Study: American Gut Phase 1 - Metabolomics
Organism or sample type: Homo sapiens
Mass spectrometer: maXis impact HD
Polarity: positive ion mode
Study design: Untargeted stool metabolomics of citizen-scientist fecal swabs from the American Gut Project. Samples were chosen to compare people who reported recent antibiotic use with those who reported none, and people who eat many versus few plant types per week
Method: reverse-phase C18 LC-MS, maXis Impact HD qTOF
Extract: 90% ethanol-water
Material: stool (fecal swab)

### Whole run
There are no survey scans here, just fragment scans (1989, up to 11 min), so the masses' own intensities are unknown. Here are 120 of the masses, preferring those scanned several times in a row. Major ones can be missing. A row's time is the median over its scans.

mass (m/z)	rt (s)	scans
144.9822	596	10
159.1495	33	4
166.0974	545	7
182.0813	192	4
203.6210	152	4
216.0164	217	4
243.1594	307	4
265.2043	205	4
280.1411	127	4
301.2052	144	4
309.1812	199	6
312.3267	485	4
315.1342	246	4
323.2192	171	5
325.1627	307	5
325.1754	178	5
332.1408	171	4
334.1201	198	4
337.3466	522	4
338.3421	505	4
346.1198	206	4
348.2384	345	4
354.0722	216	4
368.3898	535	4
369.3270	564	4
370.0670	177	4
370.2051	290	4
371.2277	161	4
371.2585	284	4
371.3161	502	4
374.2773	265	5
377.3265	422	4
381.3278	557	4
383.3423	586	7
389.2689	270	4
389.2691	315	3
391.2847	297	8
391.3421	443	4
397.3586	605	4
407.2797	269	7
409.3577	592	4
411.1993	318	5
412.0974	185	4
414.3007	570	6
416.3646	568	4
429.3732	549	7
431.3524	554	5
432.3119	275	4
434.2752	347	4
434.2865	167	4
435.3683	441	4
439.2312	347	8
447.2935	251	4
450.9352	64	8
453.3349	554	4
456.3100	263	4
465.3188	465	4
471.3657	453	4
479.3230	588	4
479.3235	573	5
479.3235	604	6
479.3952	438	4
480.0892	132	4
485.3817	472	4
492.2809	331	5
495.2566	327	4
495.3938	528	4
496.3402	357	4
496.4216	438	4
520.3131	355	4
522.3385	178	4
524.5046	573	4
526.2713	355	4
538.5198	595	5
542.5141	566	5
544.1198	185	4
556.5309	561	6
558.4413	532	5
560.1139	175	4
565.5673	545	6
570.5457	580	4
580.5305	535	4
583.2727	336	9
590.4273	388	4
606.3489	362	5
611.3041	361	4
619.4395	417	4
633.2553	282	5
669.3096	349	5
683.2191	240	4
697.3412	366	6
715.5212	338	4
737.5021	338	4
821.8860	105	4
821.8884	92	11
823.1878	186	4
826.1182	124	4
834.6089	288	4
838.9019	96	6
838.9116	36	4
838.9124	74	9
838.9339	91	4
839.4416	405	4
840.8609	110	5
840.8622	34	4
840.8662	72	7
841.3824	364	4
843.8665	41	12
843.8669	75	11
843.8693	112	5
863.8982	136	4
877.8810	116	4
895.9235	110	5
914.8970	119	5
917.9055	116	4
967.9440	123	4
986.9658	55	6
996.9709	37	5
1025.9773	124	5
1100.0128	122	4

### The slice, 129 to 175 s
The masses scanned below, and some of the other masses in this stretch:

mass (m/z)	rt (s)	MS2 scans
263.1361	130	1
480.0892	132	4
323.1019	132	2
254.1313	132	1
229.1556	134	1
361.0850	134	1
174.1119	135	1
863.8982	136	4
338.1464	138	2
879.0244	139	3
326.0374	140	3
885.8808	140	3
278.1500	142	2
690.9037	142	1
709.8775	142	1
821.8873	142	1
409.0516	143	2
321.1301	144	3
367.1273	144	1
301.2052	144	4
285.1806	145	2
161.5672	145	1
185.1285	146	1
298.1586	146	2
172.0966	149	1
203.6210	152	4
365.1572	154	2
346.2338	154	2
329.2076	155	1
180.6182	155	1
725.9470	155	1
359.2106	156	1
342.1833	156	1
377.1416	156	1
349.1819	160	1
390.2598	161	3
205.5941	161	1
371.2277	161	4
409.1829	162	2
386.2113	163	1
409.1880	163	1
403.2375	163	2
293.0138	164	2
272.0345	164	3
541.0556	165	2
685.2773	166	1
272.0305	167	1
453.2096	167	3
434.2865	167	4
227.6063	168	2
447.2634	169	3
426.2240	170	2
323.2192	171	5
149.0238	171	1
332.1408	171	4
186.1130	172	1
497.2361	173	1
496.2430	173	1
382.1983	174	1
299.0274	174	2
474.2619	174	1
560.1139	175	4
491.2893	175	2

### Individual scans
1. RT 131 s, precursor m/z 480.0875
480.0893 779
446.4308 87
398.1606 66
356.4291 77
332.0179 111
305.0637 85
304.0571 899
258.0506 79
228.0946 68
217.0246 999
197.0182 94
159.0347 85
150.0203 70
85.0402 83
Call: Mass differences fit C6H8O6 to 304.0571. Fragments with one fitting formula: 85.0402 C3H5N2O+.

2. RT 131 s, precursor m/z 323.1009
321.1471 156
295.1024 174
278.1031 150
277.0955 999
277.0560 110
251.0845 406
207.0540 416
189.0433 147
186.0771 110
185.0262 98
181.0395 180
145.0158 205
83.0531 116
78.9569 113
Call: Tentative composition C16H16N2NaO4+.
Annotated peaks:
- 278.1031: C15H15N2NaO2+•
- 277.0955: C15H14N2NaO2+
- 207.0540: C11H8N2NaO+
- 189.0433: C11H6N2Na+
- 186.0771: C8H12NO4+

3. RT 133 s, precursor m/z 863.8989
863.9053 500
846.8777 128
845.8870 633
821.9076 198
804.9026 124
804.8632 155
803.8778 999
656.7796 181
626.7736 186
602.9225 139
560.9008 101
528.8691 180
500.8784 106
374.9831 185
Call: Mass differences fit H2O to 845.8870, C2H4O2 to 803.8778.

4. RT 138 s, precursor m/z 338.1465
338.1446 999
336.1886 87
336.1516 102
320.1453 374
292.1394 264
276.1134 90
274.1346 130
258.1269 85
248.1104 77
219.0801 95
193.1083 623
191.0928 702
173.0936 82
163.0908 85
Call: Tentative composition C14H20N5O5+. A better scan would help confirm this.

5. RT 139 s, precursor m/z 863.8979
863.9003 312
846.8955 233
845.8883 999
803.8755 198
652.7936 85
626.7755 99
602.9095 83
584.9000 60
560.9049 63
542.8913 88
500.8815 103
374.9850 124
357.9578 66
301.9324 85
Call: Mass differences fit H2O to 845.8883, C2H4O2 to 803.8755.

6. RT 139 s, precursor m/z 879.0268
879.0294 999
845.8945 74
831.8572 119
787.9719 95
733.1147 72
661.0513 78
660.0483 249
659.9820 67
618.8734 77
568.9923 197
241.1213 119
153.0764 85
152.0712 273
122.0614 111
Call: Fragments with one fitting formula: 152.0712 C8H10NO2+.

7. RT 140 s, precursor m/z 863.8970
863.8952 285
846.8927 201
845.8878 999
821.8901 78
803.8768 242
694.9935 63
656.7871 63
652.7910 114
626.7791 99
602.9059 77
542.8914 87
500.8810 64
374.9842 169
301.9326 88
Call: Mass differences fit H2O to 845.8878, C2H4O2 to 803.8768.

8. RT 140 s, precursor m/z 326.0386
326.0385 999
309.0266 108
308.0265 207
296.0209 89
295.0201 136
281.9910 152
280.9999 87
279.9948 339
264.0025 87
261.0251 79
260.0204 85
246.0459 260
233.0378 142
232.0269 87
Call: Likely formula C11H11N5O3S2 ([M+H]+, ion C11H12N5O3S2+).

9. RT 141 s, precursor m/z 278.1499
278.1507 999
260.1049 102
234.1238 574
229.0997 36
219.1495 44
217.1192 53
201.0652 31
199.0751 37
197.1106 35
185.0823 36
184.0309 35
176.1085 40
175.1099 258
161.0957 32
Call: Candidate ion formulas, none certain: C14H20N3O3+, score 0.37.

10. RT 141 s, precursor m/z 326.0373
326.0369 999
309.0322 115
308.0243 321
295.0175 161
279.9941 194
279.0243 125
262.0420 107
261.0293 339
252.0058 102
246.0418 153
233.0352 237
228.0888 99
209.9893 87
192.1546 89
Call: Tentative composition C11H12N5O3S2+. A better scan would help confirm this.

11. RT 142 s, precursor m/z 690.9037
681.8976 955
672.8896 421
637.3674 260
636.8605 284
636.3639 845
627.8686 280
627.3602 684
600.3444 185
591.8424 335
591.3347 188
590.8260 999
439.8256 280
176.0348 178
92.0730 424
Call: Reads as inorganic or metal-containing ion.

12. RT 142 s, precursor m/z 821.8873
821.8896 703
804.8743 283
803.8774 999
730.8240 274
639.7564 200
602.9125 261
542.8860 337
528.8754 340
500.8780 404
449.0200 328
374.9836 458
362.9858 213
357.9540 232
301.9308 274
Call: Mass differences fit H2O to 803.8774, C3H9NO2 to 730.8240.

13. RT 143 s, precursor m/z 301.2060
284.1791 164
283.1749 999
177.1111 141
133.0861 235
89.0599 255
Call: Fragments with one fitting formula: 89.0599 C4H9O2+.

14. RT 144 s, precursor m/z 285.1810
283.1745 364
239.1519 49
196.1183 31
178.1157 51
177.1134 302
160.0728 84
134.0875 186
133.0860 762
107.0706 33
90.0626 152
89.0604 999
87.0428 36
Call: Tentative composition C14H25N2O4+. This ion alone may not settle the call.

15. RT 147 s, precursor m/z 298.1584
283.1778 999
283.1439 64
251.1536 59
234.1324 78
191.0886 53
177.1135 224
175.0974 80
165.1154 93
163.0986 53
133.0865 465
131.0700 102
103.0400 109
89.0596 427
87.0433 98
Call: Fragments with one fitting formula: 89.0596 C4H9O2+.

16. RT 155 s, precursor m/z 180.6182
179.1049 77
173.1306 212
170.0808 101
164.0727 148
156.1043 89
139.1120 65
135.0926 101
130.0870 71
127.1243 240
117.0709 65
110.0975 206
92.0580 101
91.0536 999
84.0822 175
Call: Unassigned.

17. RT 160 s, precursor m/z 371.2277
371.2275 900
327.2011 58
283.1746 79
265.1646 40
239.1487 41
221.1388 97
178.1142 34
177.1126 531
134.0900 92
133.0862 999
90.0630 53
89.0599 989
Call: Ion formula C16H35O9+; adduct and structure open.
Annotated peaks:
- 371.2275: precursor
- 327.2011: C14H31O8+
- 283.1746: C12H27O7+
- 265.1646: C12H25O6+
- 239.1487: C10H23O6+
- 221.1388: C10H21O5+
- 177.1126: C8H17O4+
- 133.0862: C6H13O3+
- 89.0599: C4H9O2+

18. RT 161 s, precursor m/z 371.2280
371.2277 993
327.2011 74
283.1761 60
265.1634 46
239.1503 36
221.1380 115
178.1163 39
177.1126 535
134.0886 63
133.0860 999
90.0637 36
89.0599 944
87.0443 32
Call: Ion formula C16H35O9+; adduct and structure open. Class: Organooxygen compounds.
Annotated peaks:
- 371.2277: precursor
- 327.2011: C14H31O8+
- 283.1761: C12H27O7+
- 221.1380: C10H21O5+
- 177.1126: C8H17O4+
- 133.0860: C6H13O3+
- 89.0599: C4H9O2+

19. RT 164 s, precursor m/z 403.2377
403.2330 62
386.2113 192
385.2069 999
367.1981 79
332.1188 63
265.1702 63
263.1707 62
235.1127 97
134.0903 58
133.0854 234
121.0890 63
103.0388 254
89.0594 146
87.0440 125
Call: Likely magnesium adduct ion: MgC14H36N4O6Na+. A better scan would help confirm this.

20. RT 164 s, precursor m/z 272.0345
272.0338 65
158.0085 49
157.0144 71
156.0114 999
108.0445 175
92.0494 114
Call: Tentatively sulfamethizole, Cc1nnc(NS(=O)(=O)c2ccc(N)cc2)s1 (C9H10N4O2S2, [M+H]+). What was isolated is the M+1 isotope of that ion.

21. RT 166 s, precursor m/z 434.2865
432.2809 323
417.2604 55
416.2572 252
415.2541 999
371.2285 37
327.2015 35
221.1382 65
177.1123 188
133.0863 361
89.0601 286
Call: Fragments with one fitting formula: 133.0863 C6H13O3+, 89.0601 C4H9O2+.

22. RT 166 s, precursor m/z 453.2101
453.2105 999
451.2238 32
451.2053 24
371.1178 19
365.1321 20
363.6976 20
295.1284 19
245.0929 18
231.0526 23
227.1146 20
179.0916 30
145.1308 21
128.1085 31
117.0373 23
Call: Tentative composition C24H31F2O6+. A better scan would help confirm this.

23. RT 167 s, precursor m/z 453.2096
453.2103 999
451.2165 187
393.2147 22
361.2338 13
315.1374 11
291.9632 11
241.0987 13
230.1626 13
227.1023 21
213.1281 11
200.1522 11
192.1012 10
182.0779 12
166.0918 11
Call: Tentative composition C24H31F2O6+. A better scan would help confirm this.

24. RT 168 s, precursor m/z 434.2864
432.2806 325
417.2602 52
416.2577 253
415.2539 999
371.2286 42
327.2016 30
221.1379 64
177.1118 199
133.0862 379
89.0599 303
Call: Fragments with one fitting formula: 133.0862 C6H13O3+, 89.0599 C4H9O2+.

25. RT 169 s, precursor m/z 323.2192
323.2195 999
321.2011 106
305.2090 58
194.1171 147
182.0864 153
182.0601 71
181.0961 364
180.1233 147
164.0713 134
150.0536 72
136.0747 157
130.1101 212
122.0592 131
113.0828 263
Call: Mass differences fit H2O to 305.2090.

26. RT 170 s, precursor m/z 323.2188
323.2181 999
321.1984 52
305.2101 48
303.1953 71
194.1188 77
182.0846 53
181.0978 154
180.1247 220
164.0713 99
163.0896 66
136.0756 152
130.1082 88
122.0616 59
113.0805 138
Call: Not annotated.

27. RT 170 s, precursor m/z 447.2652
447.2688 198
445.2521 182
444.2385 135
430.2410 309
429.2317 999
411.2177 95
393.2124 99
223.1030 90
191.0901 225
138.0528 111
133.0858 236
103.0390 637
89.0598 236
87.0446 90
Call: Fragments with one fitting formula: 103.0390 C4H7O3+, 89.0598 C4H9O2+, 87.0446 C4H7O2+.

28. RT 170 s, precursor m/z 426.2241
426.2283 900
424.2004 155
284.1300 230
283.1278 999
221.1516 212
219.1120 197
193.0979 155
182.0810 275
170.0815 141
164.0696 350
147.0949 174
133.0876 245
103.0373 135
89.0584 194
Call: Fragments with one fitting formula: 170.0815 C8H12NO3+.

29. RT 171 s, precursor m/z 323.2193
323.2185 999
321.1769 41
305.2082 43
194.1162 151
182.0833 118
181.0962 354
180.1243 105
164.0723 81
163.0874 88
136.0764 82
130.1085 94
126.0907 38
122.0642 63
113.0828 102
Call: Mass differences fit H2O to 305.2082.

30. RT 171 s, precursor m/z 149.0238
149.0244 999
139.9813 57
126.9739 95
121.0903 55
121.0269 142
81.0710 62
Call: Tentative composition C8H5O3+. A better scan would help confirm this.

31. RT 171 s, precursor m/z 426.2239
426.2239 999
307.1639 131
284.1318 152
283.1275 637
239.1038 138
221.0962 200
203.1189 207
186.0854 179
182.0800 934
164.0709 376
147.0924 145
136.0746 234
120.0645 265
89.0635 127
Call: Fragments with one fitting formula: 147.0924 C9H11N2+.

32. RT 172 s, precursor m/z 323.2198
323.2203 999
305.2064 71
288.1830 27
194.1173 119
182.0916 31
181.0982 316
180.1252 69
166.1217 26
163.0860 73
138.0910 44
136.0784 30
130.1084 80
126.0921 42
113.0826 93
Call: No confident match or formula.

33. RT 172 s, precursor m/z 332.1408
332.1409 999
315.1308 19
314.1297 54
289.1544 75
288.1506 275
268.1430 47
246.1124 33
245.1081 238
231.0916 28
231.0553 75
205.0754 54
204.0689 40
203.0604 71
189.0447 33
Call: Likely formula C17H18FN3O3 ([M+H]+, ion C17H19FN3O3+).
Annotated peaks:
- 332.1409: precursor
- 314.1297: C17H17FN3O2+
- 288.1506: C16H19FN3O+
- 231.0916: C16H11N2+
- 205.0754: C14H9N2+

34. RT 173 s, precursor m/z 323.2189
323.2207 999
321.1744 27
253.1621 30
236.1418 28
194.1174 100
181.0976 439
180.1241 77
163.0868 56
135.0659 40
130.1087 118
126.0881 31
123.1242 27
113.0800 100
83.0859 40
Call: Fragments with one fitting formula: 83.0859 C6H11+.

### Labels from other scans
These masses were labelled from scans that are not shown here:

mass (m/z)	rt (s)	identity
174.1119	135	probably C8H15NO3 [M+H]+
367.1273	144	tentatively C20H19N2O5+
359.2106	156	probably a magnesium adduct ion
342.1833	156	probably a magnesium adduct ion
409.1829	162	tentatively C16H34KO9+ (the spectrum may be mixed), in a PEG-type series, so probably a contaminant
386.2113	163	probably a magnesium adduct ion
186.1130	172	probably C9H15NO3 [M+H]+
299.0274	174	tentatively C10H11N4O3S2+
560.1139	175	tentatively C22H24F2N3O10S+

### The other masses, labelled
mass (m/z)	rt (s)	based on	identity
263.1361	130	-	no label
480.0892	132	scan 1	no label
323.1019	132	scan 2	tentatively C16H16N2NaO4+
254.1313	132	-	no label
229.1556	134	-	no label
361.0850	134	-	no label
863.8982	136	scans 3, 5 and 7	no label
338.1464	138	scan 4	tentatively C14H20N5O5+
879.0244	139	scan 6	no label
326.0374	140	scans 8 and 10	probably C11H11N5O3S2 [M+H]+
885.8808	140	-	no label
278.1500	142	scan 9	no label
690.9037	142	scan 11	probably an inorganic or metal-containing ion
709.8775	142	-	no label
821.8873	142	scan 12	no label
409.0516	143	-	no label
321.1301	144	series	probably an ethoxylated polymer, in a series 44.026 Da apart in neutral mass
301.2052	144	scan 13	no label
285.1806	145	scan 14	tentatively C14H25N2O4+
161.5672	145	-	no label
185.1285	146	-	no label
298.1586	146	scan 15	no label
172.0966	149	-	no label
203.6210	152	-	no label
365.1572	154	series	probably an ethoxylated polymer, in a series 44.026 Da apart in neutral mass
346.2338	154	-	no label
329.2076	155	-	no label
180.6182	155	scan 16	no label
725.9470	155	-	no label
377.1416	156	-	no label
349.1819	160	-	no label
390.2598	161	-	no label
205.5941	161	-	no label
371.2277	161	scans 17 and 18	C16H35O9+
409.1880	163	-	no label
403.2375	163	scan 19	probably a magnesium adduct ion
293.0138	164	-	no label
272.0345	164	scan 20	perhaps an isotope peak of C9H11N4O2S2+
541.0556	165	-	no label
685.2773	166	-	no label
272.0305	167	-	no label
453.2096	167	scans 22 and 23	tentatively C24H31F2O6+, in a PEG-type series, so probably a contaminant
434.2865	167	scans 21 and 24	no label
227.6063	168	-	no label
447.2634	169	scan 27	no label
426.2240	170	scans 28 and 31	no label
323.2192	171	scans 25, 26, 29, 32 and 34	no label
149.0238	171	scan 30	tentatively C8H5O3+
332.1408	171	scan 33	probably C17H18FN3O3 [M+H]+
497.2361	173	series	probably an ethoxylated polymer, in a series 44.026 Da apart in neutral mass
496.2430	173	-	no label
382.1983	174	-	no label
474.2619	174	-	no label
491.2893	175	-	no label